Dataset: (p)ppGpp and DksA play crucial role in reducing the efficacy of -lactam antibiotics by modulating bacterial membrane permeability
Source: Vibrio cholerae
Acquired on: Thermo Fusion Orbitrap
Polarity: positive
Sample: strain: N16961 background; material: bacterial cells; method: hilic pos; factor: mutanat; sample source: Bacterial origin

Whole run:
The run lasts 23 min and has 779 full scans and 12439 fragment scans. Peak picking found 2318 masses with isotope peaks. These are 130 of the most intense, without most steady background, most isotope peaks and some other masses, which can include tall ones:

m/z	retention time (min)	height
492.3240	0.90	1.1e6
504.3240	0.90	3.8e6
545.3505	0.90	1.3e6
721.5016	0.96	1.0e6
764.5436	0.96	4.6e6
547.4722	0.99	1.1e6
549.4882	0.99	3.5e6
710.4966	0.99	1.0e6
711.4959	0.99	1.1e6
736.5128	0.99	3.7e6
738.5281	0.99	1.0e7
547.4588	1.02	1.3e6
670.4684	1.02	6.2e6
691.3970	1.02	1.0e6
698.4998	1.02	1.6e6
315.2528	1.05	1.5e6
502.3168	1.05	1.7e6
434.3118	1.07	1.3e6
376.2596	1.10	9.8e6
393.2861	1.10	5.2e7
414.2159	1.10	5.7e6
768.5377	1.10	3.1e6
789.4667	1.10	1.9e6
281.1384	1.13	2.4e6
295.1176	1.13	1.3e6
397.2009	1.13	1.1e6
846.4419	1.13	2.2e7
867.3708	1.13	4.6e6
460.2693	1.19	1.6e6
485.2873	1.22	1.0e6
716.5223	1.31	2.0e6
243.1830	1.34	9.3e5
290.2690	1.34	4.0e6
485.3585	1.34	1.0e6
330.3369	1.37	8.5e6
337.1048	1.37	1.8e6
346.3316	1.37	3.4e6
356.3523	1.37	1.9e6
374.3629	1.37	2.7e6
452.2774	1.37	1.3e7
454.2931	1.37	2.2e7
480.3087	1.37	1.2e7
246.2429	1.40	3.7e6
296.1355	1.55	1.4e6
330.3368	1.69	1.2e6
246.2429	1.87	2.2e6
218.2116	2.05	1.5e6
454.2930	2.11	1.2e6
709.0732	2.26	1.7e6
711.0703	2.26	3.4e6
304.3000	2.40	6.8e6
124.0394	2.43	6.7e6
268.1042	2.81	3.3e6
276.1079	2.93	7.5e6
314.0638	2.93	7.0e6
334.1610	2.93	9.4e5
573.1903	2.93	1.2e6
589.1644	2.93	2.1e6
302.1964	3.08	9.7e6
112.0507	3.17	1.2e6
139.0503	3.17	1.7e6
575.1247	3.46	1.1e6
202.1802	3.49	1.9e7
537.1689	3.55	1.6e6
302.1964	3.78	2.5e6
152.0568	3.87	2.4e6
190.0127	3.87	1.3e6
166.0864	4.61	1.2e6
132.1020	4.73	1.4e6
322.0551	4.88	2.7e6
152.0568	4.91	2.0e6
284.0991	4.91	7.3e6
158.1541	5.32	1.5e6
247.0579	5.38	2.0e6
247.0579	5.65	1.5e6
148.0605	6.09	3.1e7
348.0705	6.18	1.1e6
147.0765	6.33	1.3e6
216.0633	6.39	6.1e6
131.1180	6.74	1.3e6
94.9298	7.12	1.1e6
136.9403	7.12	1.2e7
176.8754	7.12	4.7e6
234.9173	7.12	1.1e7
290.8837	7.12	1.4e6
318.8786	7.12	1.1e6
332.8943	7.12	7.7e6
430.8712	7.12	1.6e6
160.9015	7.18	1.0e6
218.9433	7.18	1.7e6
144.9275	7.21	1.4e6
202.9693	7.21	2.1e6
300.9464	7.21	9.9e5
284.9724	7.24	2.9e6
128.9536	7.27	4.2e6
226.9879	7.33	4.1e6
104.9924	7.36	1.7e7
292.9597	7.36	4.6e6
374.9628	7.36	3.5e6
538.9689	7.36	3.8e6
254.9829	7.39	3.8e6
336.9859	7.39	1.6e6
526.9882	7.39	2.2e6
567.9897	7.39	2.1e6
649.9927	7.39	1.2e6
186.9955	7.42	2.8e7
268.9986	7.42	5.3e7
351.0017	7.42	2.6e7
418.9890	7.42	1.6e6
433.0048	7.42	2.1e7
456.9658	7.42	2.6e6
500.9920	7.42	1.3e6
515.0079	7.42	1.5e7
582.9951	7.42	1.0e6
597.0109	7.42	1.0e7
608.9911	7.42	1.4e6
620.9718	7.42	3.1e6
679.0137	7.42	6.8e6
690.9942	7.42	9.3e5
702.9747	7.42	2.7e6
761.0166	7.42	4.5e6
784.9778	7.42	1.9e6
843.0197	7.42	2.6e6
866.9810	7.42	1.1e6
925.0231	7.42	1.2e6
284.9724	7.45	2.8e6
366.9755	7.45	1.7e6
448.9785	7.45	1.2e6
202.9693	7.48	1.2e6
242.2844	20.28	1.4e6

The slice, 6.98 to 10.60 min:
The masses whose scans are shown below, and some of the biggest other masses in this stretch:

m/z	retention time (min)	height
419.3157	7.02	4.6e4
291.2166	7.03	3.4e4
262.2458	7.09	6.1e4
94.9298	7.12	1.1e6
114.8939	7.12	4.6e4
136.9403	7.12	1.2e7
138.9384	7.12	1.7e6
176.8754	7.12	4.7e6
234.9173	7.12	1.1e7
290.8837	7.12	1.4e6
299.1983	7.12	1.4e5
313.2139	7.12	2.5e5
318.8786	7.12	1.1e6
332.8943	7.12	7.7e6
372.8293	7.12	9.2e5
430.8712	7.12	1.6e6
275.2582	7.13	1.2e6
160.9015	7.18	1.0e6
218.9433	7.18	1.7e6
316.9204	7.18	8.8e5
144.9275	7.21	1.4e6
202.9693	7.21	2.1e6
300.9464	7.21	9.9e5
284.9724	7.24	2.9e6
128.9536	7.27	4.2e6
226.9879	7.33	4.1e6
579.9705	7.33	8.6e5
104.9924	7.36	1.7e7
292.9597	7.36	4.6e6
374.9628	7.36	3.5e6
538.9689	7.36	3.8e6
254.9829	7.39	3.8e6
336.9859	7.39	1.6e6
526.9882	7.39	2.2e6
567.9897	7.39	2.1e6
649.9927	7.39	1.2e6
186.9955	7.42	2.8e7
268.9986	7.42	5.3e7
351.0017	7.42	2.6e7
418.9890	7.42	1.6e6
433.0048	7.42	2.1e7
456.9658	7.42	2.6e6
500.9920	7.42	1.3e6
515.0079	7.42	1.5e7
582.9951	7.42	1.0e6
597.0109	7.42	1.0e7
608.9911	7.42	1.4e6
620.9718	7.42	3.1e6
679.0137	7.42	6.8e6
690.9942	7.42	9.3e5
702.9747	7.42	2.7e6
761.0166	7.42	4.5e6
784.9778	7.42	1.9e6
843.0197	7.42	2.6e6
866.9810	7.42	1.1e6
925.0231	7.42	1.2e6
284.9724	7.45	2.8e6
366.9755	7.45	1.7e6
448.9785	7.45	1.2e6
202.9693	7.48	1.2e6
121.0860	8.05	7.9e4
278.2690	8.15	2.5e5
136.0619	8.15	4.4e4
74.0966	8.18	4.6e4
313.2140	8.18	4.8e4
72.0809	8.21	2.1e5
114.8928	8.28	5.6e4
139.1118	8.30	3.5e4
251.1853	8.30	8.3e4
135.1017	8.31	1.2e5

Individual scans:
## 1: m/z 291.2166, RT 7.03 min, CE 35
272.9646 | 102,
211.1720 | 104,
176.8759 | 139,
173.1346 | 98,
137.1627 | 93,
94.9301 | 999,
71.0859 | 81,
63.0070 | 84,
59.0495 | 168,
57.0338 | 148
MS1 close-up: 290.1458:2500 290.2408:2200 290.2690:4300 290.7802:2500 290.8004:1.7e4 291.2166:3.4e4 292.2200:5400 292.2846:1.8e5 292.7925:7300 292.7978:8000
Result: Tentative composition C15H31O5+. This scan alone may not settle the call. Much of the strong signal is not assigned to this ion.

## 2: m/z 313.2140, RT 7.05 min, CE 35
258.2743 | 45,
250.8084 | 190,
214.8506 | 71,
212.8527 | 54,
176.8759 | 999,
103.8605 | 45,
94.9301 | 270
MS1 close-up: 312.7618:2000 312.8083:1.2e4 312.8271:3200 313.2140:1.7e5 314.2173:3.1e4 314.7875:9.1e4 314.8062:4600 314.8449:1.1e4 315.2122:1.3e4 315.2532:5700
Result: Ion formula C16H34KO3+; adduct and structure open. This ion alone may not settle the call. Much of the strong signal is not assigned to this ion.

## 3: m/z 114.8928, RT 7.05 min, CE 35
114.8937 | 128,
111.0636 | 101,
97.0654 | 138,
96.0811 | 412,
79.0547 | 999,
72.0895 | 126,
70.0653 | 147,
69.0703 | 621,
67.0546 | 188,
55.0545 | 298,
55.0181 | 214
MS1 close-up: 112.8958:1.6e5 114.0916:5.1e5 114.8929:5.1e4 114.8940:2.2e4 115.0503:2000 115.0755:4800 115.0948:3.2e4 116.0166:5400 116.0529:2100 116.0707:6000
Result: Unassigned. The spectrum may be mixed.

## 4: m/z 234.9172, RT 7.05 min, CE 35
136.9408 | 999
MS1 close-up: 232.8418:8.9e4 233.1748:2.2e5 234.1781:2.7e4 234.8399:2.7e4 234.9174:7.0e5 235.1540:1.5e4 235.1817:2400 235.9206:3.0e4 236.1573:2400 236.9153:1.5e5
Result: Likely inorganic or metal-containing ion. This scan alone may not settle the call. Estimated probability 0.78.

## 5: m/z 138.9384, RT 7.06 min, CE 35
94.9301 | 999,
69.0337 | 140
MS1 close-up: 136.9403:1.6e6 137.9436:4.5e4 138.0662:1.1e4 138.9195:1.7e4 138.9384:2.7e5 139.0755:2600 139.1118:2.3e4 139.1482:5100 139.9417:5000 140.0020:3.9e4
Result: Likely inorganic or metal-containing ion. Estimated probability 0.65.

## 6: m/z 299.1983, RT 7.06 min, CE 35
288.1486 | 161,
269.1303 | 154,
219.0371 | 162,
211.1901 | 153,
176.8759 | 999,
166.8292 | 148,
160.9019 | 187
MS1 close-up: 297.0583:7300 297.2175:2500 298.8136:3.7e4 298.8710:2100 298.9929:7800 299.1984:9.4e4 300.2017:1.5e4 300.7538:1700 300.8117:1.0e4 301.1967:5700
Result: Ion formula C15H32KO3+; adduct and structure open. This ion alone may not settle the call. Much of the strong signal is not assigned to this ion.

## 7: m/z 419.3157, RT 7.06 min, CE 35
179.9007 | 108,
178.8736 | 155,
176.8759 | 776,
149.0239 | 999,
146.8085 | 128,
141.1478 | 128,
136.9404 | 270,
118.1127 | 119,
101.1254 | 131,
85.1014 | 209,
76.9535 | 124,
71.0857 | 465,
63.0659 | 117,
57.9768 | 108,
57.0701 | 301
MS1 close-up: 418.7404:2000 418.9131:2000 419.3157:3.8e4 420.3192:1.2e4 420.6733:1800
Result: C26H43O4+; most likely C26H42O4 as [M+H]+. No structure assigned. Much of the strong signal is not assigned to this ion.

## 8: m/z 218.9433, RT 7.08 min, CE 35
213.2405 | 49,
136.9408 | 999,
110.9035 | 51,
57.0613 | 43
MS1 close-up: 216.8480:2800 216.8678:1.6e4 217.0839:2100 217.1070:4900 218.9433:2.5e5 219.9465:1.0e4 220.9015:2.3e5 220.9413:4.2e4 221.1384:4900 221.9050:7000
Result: Likely inorganic or metal-containing ion. Estimated probability 0.65.

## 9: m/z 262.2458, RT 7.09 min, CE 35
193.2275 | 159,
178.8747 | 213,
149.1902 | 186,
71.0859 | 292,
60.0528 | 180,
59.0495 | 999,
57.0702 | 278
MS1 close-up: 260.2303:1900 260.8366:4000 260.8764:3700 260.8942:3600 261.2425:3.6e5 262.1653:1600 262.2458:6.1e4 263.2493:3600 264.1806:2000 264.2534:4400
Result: C15H33O3+; most likely C15H32O3 as [M+H]+. No structure assigned. The selected precursor is its M+1 isotope peak. Estimated probability 0.77.

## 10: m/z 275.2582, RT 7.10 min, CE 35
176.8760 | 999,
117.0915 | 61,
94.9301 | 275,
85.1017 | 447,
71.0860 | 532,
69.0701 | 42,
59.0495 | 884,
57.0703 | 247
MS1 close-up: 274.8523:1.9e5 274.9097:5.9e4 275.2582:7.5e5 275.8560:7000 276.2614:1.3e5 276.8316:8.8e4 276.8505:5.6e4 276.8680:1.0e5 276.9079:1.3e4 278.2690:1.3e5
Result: C16H35O3+; most likely C16H34O3 as [M+H]+. No structure assigned. Estimated probability 0.99.
Peak assignments: 117.0915 = C6H13O2+; 85.1017 = C6H13+; 71.0860 = C5H11+; 69.0701 = C5H9+; 59.0495 = C3H7O+; 57.0703 = C4H9+
Structure candidates for C16H34O3 [M+H]+, most likely first: 1-(1-decoxypropan-2-yloxy)propan-2-ol, CCCCCCCCCCOCC(C)OCC(C)O, p=17%; 2-(2-decoxypropoxy)propan-1-ol, CCCCCCCCCCOC(C)COC(C)CO, p=4%; none of these, p=79%

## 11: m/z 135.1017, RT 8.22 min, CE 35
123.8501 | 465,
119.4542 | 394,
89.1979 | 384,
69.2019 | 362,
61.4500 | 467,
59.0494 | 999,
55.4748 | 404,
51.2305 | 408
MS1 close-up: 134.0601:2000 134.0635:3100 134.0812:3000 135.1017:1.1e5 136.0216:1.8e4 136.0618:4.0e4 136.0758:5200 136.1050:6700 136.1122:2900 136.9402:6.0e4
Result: Ion formula C6H15O3+; adduct and structure open. This scan alone may not settle the call. Much of the strong signal is not assigned to this ion.

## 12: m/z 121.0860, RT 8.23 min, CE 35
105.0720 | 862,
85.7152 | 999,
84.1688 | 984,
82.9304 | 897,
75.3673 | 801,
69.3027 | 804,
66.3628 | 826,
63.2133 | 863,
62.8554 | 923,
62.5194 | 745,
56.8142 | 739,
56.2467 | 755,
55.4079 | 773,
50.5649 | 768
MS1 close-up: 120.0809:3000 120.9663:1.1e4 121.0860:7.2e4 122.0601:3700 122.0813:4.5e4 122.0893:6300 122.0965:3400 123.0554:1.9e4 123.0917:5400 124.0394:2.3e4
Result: Tentative composition C5H13O3+. This scan alone may not settle the call. Much of the strong signal is not assigned to this ion.

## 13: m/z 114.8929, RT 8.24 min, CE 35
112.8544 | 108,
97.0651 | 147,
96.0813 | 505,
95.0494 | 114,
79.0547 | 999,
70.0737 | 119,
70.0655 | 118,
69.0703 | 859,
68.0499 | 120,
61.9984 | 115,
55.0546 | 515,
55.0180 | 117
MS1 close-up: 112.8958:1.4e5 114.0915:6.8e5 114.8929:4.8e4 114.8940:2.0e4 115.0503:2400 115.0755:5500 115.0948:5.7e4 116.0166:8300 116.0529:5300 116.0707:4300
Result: No confident match or formula. The spectrum may be mixed.

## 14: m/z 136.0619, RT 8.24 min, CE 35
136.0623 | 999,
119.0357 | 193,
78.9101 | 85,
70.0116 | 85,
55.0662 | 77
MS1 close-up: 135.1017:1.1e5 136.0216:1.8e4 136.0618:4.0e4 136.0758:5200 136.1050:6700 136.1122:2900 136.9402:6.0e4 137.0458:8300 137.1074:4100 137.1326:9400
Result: Ion formula C5H6N5+; adduct and structure open.

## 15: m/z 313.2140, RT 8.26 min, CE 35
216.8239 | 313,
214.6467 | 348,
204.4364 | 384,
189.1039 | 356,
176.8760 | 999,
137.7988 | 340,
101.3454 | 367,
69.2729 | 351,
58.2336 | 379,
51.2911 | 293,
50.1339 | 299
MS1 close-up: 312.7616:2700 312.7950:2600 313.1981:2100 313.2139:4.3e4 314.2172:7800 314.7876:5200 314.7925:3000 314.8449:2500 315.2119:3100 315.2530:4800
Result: Ion formula C16H34KO3+; adduct and structure open. This ion alone may not settle the call. Much of the strong signal is not assigned to this ion.

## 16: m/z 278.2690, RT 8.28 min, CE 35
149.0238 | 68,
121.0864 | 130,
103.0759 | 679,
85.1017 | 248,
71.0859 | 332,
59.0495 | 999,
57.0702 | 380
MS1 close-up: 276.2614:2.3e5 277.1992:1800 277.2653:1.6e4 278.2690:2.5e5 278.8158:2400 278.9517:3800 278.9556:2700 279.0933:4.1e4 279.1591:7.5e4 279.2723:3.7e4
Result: [M+NH4]+ of C15H32O3; a weak lead is 1-[2-(2-methoxyethoxy)ethoxy]decane, CCCCCCCCCCOCCOCCOC or something close to it. Estimated probability 0.52. Likely class: Organooxygen compounds.
Peak assignments: 121.0864 = C5H13O3+; 103.0759 = C5H11O2+; 85.1017 = C6H13+; 71.0859 = C5H11+; 59.0495 = C3H7O+; 57.0702 = C4H9+

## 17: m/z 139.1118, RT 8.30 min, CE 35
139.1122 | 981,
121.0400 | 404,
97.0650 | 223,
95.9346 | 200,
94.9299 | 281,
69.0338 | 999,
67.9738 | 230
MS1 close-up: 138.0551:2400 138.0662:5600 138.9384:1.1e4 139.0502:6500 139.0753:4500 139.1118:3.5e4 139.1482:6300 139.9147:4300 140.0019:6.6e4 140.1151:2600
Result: C9H15O+; most likely C9H14O as [M+H]+. No structure assigned. This scan alone may not settle the call. Estimated probability 0.82.
Peak assignments: 139.1122 = C9H15O+ precursor; 97.0650 = C6H9O+ (C3H6 lost); 69.0338 = C4H5O+ (C5H10 lost)
Structure candidates for C9H14O [M+H]+, most likely first: Isophorone, CC1=CC(=O)CC(C)(C)C1, p=27%; nona-2,8-dien-4-one, C=CCCCC(=O)C=CC, p=8%; 2-pentylfuran, CCCCCc1ccco1, p=8%; none of these, p=57%

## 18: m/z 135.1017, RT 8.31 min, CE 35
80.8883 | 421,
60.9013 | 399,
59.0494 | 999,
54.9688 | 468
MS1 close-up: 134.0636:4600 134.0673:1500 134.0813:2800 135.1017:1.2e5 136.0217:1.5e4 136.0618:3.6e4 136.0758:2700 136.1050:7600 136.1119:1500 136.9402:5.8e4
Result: C6H15O3+; most likely C6H14O3 as [M+H]+. No structure assigned. Much of the strong signal is not assigned to this ion.

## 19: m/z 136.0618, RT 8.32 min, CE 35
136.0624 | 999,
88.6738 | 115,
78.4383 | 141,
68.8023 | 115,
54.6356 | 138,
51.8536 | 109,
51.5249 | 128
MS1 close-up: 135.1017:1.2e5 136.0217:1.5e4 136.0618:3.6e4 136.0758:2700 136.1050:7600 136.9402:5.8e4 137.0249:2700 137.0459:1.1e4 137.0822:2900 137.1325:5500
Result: Ion formula C5H6N5+; adduct and structure open. This scan alone may not settle the call.

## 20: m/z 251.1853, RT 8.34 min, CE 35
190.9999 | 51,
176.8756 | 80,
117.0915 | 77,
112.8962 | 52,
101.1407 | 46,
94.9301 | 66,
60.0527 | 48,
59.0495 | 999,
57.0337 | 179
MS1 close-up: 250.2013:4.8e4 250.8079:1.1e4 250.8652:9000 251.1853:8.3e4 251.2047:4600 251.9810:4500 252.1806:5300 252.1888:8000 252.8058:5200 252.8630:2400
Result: Tentatively Tetrapropylene glycol, CC(O)COC(C)COC(C)COC(C)CO (C12H26O5, [M+H]+). Estimated probability 0.52. Likely class: Organooxygen compounds.
Peak assignments: 117.0915 = C6H13O2+; 59.0495 = C3H7O+; 57.0337 = C3H5O+
Structure candidates for C12H26O5 [M+H]+, most likely first: Tetrapropylene glycol, CC(O)COC(C)COC(C)COC(C)CO, p=52%; CC(O)COC(C)COCC(C)OCC(C)O, p=6%; 1-[2-[2-(2-hydroxypropoxy)propoxy]propoxy]propan-2-ol, CC(O)COCC(C)OCC(C)OCC(C)O, p=5%; CC(O)COCC(C)OC(C)COCC(C)O, p=5%; 3-[3-[3-(3-hydroxypropoxy)propoxy]propoxy]propan-1-ol, OCCCOCCCOCCCOCCCO, p=5%; none of these, p=27%

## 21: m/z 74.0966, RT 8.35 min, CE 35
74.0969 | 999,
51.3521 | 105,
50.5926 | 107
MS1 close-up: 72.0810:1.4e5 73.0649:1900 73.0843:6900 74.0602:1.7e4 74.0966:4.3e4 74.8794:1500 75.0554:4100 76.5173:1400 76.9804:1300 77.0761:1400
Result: Ion formula C4H12N+; adduct and structure open. This scan alone may not settle the call.

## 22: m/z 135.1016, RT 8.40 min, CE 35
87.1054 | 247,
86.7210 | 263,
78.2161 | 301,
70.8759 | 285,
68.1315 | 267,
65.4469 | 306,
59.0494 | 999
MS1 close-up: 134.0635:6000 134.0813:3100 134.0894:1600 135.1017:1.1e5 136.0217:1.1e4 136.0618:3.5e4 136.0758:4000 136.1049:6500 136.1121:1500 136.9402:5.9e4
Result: Ion formula C6H15O3+; adduct and structure open. This scan alone may not settle the call. Much of the strong signal is not assigned to this ion.

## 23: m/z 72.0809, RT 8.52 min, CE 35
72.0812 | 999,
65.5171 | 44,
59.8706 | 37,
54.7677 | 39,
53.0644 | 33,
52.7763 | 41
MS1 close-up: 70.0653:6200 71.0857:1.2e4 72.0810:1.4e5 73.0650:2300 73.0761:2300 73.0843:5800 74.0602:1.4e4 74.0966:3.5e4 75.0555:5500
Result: Ion formula C4H10N+; adduct and structure open. This ion alone may not settle the call.

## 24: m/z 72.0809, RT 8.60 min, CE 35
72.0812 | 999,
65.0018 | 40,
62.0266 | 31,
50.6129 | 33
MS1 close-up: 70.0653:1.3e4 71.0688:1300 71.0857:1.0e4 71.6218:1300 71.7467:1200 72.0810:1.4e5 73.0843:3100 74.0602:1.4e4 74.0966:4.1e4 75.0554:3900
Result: Tentative composition C4H10N+. This ion alone may not settle the call.

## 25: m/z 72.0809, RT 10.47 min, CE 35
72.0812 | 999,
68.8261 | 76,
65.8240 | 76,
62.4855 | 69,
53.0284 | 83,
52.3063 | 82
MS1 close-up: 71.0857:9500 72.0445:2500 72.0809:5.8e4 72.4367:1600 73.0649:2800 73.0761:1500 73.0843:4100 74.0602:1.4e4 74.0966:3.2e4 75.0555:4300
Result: Tentative composition C4H10N+. This ion alone may not settle the call.

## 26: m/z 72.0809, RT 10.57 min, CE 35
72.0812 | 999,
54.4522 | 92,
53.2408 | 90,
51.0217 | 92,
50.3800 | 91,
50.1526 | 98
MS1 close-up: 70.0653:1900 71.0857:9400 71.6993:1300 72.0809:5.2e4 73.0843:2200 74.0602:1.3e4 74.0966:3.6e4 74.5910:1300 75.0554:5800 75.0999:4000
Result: Tentative composition C4H10N+. This ion alone may not settle the call.

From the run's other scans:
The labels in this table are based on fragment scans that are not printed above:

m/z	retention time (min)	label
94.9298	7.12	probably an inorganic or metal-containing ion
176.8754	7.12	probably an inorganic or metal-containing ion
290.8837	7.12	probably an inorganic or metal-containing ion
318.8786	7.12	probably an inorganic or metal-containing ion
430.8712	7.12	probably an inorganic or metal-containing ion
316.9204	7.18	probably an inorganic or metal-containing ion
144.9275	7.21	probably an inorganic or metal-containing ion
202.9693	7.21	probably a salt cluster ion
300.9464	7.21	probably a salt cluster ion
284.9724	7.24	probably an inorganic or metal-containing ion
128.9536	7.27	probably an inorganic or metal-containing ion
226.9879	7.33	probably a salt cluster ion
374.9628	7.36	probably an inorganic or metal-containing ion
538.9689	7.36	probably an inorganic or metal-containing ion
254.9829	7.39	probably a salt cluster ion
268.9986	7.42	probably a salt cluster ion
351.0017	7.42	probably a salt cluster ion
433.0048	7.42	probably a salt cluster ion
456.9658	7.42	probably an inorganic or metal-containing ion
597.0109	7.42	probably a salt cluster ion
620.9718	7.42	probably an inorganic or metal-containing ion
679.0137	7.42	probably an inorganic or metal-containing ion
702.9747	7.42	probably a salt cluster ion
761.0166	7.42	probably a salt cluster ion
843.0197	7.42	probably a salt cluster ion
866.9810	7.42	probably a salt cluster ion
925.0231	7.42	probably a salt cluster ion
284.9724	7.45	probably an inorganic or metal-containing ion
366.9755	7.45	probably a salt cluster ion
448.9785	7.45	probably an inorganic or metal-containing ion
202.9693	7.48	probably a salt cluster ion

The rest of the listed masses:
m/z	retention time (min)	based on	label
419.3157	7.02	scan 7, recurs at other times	probably C26H42O4 [M+H]+ (the spectrum may be mixed) (perhaps background, or a peak's tail)
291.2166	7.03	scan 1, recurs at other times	tentatively C15H31O5+ (the spectrum may be mixed) (perhaps background, or a peak's tail)
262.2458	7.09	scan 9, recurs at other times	perhaps an isotope peak of C15H33O3+ (perhaps background, or a peak's tail)
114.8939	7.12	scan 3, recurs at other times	unknown (perhaps background, or a peak's tail)
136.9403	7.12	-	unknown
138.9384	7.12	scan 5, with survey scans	probably an isotope peak of 136.9403
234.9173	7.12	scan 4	probably an inorganic or metal-containing ion
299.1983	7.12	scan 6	probably C15H32KO3+ (the spectrum may be mixed)
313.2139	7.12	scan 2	probably C16H34KO3+ (the spectrum may be mixed)
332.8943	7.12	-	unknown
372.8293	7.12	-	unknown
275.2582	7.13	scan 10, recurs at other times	probably C16H34O3 [M+H]+ (perhaps background, or a peak's tail)
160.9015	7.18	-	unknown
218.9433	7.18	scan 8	probably an inorganic or metal-containing ion
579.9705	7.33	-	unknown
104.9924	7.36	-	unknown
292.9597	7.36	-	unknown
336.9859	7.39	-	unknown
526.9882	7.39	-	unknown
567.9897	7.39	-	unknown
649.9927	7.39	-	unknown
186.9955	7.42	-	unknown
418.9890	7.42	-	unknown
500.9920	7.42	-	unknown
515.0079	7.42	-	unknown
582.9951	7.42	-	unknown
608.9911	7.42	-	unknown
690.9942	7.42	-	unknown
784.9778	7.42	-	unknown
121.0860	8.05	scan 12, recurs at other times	tentatively C5H13O3+ (the spectrum may be mixed) (perhaps background, or a peak's tail)
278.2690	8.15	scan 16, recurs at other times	tentatively 1-[2-(2-methoxyethoxy)ethoxy]decane or an isomer, C15H32O3 [M+NH4]+, usually a lab contaminant (perhaps background, or a peak's tail)
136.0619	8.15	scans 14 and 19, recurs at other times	probably C5H6N5+ (perhaps background, or a peak's tail)
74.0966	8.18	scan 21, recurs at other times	probably C4H12N+ (perhaps background, or a peak's tail)
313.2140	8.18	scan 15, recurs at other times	probably C16H34KO3+ (the spectrum may be mixed) (perhaps background, or a peak's tail)
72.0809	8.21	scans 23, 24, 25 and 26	probably C4H10N+
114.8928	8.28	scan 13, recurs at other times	unknown (perhaps background, or a peak's tail)
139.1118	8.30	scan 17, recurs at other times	probably C9H14O [M+H]+ (perhaps background, or a peak's tail)
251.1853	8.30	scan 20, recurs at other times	tentatively Tetrapropylene glycol, C12H26O5 [M+H]+, usually a lab contaminant (perhaps background, or a peak's tail)
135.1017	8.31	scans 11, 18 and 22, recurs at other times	probably C6H14O3 [M+H]+ (the spectrum may be mixed) (perhaps background, or a peak's tail)